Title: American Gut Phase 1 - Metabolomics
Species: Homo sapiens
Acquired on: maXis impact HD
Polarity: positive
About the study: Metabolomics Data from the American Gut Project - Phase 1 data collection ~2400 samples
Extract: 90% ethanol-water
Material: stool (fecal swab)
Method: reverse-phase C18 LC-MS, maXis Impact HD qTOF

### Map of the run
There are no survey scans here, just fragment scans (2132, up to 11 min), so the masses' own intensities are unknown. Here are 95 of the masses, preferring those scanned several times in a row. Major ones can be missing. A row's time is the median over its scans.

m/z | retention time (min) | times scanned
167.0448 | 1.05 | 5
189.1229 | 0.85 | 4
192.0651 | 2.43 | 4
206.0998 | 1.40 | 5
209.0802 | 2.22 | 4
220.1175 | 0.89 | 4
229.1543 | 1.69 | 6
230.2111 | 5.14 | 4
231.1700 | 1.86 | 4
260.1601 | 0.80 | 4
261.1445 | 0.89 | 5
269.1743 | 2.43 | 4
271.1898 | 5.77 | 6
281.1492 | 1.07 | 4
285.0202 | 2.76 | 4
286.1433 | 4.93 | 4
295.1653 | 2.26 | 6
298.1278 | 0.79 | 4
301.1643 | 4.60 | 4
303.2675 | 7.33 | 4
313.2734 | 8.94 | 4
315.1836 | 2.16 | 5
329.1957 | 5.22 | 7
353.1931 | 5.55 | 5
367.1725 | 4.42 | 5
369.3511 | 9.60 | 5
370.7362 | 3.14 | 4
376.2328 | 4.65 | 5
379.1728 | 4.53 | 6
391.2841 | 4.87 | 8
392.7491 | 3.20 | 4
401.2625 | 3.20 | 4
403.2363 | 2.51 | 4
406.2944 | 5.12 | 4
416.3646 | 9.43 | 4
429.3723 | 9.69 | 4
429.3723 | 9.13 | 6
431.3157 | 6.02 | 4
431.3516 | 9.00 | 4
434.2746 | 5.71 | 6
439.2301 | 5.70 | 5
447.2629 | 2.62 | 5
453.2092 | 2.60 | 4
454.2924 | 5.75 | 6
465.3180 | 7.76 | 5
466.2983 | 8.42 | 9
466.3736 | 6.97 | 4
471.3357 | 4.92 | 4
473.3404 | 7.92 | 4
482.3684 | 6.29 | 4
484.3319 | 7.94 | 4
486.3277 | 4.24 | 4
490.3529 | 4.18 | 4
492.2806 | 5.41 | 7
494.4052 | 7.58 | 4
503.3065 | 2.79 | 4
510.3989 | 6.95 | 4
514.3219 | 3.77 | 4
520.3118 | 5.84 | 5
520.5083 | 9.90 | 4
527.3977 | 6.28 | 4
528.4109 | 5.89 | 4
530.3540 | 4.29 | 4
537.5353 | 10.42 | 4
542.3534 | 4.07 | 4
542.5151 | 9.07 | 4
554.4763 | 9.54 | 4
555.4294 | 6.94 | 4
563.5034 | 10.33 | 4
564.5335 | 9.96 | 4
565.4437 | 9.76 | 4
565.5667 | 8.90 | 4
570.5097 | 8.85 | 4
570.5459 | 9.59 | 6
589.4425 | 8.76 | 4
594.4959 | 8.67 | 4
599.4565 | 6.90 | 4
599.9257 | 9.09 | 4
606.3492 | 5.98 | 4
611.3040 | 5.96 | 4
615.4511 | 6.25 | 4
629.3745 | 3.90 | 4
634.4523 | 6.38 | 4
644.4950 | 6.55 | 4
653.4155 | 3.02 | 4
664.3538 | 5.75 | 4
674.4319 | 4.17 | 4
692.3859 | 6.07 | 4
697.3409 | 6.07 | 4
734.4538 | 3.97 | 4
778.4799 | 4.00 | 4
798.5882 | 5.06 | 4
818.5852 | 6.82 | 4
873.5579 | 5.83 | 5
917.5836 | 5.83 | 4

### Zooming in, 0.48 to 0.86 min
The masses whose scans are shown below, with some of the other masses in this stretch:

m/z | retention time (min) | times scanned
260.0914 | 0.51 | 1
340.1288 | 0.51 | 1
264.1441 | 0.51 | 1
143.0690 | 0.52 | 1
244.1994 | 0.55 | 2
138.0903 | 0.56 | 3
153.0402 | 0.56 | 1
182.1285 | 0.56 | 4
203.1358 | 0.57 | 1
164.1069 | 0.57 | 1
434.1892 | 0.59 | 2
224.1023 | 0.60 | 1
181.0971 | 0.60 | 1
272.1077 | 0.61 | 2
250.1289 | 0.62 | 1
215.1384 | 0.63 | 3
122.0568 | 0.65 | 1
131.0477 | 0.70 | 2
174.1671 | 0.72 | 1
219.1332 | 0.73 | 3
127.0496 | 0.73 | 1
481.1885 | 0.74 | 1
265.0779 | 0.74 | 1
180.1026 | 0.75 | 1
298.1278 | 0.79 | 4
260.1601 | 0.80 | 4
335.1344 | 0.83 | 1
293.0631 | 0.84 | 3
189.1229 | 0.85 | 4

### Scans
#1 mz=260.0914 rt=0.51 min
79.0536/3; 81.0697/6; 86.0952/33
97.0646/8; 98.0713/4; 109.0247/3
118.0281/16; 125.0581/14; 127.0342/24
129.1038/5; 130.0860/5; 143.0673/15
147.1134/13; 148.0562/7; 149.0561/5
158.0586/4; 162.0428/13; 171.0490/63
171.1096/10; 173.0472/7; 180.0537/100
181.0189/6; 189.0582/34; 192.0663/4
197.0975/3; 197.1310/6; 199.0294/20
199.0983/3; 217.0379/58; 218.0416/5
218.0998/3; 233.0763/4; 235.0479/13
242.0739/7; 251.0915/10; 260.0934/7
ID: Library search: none. No confident formula. Fragments with one fitting formula: 97.0646 C6H9O+, 81.0697 C6H9+.

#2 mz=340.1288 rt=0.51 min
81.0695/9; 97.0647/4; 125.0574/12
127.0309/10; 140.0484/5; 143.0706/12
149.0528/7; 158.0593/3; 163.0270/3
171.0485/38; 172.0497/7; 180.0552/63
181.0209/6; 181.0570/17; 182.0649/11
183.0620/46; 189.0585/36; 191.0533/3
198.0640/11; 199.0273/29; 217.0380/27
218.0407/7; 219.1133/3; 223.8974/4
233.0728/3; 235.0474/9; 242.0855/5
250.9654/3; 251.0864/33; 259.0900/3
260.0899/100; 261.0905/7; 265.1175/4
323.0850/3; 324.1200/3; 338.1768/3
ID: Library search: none. Candidate ion formulas, none certain: C16H20F2N3OS+, score 0.27. Fragments with one fitting formula: 81.0695 C6H9+.

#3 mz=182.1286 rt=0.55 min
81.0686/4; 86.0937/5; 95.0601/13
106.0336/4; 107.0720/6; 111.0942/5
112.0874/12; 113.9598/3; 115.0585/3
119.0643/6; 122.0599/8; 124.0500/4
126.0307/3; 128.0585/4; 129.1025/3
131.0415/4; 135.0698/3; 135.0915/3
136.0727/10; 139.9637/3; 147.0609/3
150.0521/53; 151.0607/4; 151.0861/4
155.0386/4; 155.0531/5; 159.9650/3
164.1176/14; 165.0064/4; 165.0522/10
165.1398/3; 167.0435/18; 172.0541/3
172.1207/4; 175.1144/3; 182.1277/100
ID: Ion formula probably C9H16N3O+. A better scan would help confirm this.

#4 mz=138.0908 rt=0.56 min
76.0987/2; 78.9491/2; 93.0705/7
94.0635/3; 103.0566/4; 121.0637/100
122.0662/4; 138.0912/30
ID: Composition C8H12NO+; not identified further. A better scan would help confirm this. Estimated probability 0.98.
Peaks: 121.0637 = C8H9O+ loss of NH3 | 138.0912 = C8H12NO+ (precursor)

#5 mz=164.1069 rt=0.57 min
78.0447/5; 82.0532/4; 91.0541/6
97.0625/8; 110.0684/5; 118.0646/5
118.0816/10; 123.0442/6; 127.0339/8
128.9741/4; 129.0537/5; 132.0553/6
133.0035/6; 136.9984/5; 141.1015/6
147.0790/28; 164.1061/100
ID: C10H14NO+; most likely C10H13NO as [M+H]+. No structure assigned.

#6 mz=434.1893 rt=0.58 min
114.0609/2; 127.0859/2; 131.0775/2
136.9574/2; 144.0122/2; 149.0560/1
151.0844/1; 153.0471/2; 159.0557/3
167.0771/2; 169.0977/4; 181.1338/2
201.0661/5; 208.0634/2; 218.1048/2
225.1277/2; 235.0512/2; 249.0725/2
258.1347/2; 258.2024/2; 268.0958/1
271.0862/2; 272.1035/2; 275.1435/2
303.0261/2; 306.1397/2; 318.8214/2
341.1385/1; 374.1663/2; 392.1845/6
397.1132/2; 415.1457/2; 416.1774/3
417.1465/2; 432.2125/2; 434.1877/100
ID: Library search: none. No confident formula. Neutral losses: H2O to 416.1774, C2H4O2 to 374.1663. Fragments with one fitting formula: 127.0859 C6H11N2O+.

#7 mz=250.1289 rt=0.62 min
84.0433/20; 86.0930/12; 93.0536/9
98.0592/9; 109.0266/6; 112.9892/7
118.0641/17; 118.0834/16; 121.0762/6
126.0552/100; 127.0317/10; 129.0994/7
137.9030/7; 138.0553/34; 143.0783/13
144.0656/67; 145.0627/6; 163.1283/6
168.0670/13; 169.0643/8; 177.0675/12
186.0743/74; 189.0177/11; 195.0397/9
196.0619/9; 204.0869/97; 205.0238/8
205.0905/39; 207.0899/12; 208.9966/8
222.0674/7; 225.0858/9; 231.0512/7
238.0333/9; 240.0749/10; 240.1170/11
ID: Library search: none. No confident formula. Neutral losses: C2H6O to 204.0869. Fragments with one fitting formula: 118.0641 C8H8N+, 93.0536 C3H9O3+, 84.0433 C4H6NO+. Often a marker: 84.0433 (glutamate or glutamine fragment); isomers are possible.

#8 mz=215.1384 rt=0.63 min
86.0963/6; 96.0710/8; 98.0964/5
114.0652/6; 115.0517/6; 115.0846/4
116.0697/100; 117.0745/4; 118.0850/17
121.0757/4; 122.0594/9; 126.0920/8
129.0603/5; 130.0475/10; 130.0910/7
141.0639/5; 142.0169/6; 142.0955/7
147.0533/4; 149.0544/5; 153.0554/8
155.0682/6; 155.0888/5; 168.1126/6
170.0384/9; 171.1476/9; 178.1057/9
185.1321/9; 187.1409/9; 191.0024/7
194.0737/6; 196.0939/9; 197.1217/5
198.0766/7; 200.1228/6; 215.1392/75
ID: Ion formula probably C10H19N2O3+. Estimated probability 0.68. Likely class: Carboxylic acids and derivatives.
Peaks: 86.0963 = C5H12N+ | 98.0964 = C6H12N+ | 116.0697 = C5H10NO2+ loss of C5H9NO | 118.0850 = C5H12NO2+ loss of C5H7NO | 122.0594 = C7H8NO+ | 171.1476 = C9H19N2O+ loss of CO2 | 215.1392 = C10H19N2O3+ (precursor)

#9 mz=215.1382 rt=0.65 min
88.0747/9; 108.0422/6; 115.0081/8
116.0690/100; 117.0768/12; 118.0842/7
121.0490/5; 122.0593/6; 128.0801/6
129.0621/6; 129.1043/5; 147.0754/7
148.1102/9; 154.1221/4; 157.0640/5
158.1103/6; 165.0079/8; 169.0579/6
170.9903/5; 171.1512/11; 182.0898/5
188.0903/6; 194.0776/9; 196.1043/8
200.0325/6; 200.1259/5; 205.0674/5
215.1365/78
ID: Composition C10H19N2O3+; not identified further. A better scan would help confirm this.

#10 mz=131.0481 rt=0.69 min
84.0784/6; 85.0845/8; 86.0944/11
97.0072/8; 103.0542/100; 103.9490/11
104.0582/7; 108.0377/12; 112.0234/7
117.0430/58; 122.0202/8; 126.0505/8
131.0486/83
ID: Ion formula probably C9H7O+. Estimated probability 0.72.
Peaks: 103.0542 = C8H7+ loss of CO | 131.0486 = C9H7O+ (precursor)

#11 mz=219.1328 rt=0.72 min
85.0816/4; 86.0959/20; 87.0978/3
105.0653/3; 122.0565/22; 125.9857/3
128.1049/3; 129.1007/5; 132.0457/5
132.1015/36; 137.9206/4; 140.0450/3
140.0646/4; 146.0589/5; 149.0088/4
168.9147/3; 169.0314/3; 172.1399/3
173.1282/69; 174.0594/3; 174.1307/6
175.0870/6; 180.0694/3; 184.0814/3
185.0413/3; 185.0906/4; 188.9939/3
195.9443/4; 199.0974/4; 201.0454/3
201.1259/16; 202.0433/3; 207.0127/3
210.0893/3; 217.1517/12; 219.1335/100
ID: Ion formula probably C9H19N2O4+. Estimated probability 0.59.
Peaks: 86.0959 = C5H12N+ | 105.0653 = C3H9N2O2+ | 129.1007 = C6H13N2O+ loss of C3H6O3 | 132.1015 = C6H14NO2+ loss of C3H5NO2 | 173.1282 = C8H17N2O2+ loss of CH2O2 | 185.0906 = C8H13N2O3+ | 219.1335 = C9H19N2O4+ (precursor)
Possible structures for C9H18N2O4 [M+H]+ (probability): Serylleucine, CC(C)CC(NC(=O)C(N)CO)C(=O)O 0.14 | CC(C)CC(NC(=O)C(O)CN)C(=O)O 0.09 | something else 0.77

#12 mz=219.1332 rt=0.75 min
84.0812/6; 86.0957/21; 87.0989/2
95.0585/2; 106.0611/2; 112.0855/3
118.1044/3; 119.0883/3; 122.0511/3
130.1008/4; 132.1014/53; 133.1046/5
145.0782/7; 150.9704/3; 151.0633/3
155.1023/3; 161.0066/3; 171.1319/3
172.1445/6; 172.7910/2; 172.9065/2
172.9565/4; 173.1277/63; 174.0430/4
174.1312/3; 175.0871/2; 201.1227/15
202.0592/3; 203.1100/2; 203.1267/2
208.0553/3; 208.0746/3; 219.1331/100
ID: Tentatively Serylleucine, CC(C)CC(NC(=O)C(N)CO)C(=O)O or a related isomer (C9H18N2O4, [M+H]+). A better scan would help confirm this. Estimated probability 0.54.
Peaks: 84.0812 = C5H10N+ | 86.0957 = C5H12N+ | 132.1014 = C6H14NO2+ loss of C3H5NO2 | 173.1277 = C8H17N2O2+ loss of CH2O2 | 201.1227 = C9H17N2O3+ loss of H2O | 219.1331 = C9H19N2O4+ (precursor)
Possible structures for C9H18N2O4 [M+H]+ (probability): Serylleucine, CC(C)CC(NC(=O)C(N)CO)C(=O)O 0.19 | CC(C)CC(NC(=O)C(O)CN)C(=O)O 0.03 | something else 0.78

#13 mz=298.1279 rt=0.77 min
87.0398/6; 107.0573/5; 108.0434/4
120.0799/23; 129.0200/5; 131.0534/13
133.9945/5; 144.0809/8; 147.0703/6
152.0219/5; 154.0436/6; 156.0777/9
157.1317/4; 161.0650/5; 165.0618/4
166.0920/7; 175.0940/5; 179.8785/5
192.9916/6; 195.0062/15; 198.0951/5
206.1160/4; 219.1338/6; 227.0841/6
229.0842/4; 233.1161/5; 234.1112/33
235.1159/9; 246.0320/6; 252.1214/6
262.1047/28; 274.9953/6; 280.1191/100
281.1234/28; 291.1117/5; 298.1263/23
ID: Composition C14H20NO6+; not identified further.

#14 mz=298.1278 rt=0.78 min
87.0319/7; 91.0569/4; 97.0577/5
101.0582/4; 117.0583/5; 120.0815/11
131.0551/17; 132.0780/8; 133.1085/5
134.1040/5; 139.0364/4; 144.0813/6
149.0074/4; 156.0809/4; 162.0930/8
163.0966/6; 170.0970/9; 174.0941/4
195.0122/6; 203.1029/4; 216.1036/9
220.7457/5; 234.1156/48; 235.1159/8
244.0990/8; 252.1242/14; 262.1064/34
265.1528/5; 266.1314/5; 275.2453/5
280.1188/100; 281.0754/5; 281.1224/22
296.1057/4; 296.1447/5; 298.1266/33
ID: Composition C14H20NO6+; not identified further. A better scan would help confirm this.

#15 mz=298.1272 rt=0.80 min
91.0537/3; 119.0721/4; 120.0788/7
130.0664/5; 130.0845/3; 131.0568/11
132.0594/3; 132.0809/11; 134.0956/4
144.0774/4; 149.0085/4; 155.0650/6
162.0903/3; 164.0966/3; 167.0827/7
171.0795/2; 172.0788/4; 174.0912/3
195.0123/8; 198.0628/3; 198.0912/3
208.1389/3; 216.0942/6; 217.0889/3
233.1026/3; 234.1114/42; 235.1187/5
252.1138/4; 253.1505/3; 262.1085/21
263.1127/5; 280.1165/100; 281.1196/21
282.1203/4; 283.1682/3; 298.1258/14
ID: C14H20NO6+; most likely C14H19NO6 as [M+H]+. No structure assigned. A better scan would help confirm this. Estimated probability 0.75.
Peaks: 132.0809 = C9H10N+ | 234.1114 = C13H16NO3+ loss of CH2O2 + H2O | 280.1165 = C14H18NO5+ loss of H2O | 298.1258 = C14H20NO6+ (precursor)

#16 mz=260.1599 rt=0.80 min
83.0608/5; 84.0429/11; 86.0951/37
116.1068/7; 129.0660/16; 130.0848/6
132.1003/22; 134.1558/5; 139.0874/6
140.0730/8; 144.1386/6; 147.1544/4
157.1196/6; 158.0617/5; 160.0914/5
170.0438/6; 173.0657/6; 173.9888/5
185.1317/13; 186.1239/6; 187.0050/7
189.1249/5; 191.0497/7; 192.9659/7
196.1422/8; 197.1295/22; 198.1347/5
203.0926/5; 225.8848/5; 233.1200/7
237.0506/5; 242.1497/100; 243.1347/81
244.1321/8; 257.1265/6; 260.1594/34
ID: C11H22N3O4+; most likely C11H21N3O4 as [M+H]+. No structure assigned. A better scan would help confirm this. Estimated probability 0.71.
Peaks: 83.0608 = C4H7N2+ | 86.0951 = C5H12N+ | 116.1068 = C6H14NO+ | 129.0660 = C5H9N2O2+ | 130.0848 = C6H12NO2+ | 132.1003 = C6H14NO2+ | 242.1497 = C11H20N3O3+ loss of H2O | 260.1594 = C11H22N3O4+ (precursor)

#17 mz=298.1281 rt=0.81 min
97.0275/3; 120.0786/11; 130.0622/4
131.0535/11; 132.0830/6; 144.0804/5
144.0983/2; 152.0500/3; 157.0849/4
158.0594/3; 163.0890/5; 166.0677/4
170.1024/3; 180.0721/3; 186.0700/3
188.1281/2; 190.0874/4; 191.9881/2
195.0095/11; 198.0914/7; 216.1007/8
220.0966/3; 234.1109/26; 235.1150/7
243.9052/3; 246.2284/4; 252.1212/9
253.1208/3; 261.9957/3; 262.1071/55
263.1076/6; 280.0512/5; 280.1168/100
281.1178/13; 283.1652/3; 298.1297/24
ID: C14H20NO6+; most likely C14H19NO6 as [M+H]+. No structure assigned. A better scan would help confirm this. Estimated probability 0.92.
Peaks: 144.0804 = C10H10N+ | 216.1007 = C13H14NO2+ | 234.1109 = C13H16NO3+ loss of CH2O2 + H2O | 252.1212 = C13H18NO4+ loss of CH2O2 | 262.1071 = C14H16NO4+ loss of 2 H2O | 280.1168 = C14H18NO5+ loss of H2O | 298.1297 = C14H20NO6+ (precursor)
Possible structures for C14H19NO6 [M+H]+ (probability): O=C(O)C(Cc1ccccc1)NCC1(O)OCC(O)C1O 0.20 | O=C(O)C(Cc1ccccc1)NCC(=O)C(O)C(O)CO 0.09 | something else 0.71

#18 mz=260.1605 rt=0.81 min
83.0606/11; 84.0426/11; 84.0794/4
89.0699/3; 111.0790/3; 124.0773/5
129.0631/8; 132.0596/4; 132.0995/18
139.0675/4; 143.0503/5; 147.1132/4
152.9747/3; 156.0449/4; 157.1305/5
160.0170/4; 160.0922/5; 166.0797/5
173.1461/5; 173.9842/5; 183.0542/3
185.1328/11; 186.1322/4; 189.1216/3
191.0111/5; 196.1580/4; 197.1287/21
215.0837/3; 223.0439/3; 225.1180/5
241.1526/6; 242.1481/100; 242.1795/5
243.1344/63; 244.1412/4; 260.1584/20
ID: Ion formula probably C11H22N3O4+. A better scan would help confirm this.

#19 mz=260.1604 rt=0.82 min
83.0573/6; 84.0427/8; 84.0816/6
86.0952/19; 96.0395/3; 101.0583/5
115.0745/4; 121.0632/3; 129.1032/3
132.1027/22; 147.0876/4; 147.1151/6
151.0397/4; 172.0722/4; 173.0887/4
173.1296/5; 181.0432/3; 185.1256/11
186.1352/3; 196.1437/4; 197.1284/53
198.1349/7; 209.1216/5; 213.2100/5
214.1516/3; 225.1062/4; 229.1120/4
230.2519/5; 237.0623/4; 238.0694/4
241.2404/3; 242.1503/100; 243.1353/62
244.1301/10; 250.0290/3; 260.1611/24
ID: Ion formula probably C11H22N3O4+. A better scan would help confirm this.

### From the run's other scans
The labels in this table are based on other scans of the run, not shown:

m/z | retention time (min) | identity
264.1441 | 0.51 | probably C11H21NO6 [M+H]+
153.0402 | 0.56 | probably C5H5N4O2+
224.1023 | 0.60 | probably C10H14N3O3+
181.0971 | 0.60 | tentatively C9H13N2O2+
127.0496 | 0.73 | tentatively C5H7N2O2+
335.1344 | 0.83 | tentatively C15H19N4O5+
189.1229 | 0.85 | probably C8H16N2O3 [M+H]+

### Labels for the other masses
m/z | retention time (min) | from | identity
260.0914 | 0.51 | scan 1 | unassigned
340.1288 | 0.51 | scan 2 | unassigned
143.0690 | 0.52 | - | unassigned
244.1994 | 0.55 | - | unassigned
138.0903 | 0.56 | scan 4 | probably C8H12NO+
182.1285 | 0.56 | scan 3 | tentatively C9H16N3O+
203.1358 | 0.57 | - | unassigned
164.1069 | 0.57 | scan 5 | probably C10H13NO [M+H]+
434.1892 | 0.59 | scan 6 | unassigned
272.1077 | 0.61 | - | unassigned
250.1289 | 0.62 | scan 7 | unassigned
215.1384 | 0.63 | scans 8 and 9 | tentatively C10H19N2O3+
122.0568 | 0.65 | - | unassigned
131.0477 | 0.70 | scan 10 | tentatively C9H7O+
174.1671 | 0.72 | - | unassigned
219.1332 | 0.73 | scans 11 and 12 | tentatively Serylleucine or an isomer, C9H18N2O4 [M+H]+
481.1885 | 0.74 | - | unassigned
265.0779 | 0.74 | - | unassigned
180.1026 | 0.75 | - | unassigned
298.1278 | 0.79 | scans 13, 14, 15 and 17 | probably C14H19NO6 [M+H]+
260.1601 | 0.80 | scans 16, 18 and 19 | probably C11H21N3O4 [M+H]+
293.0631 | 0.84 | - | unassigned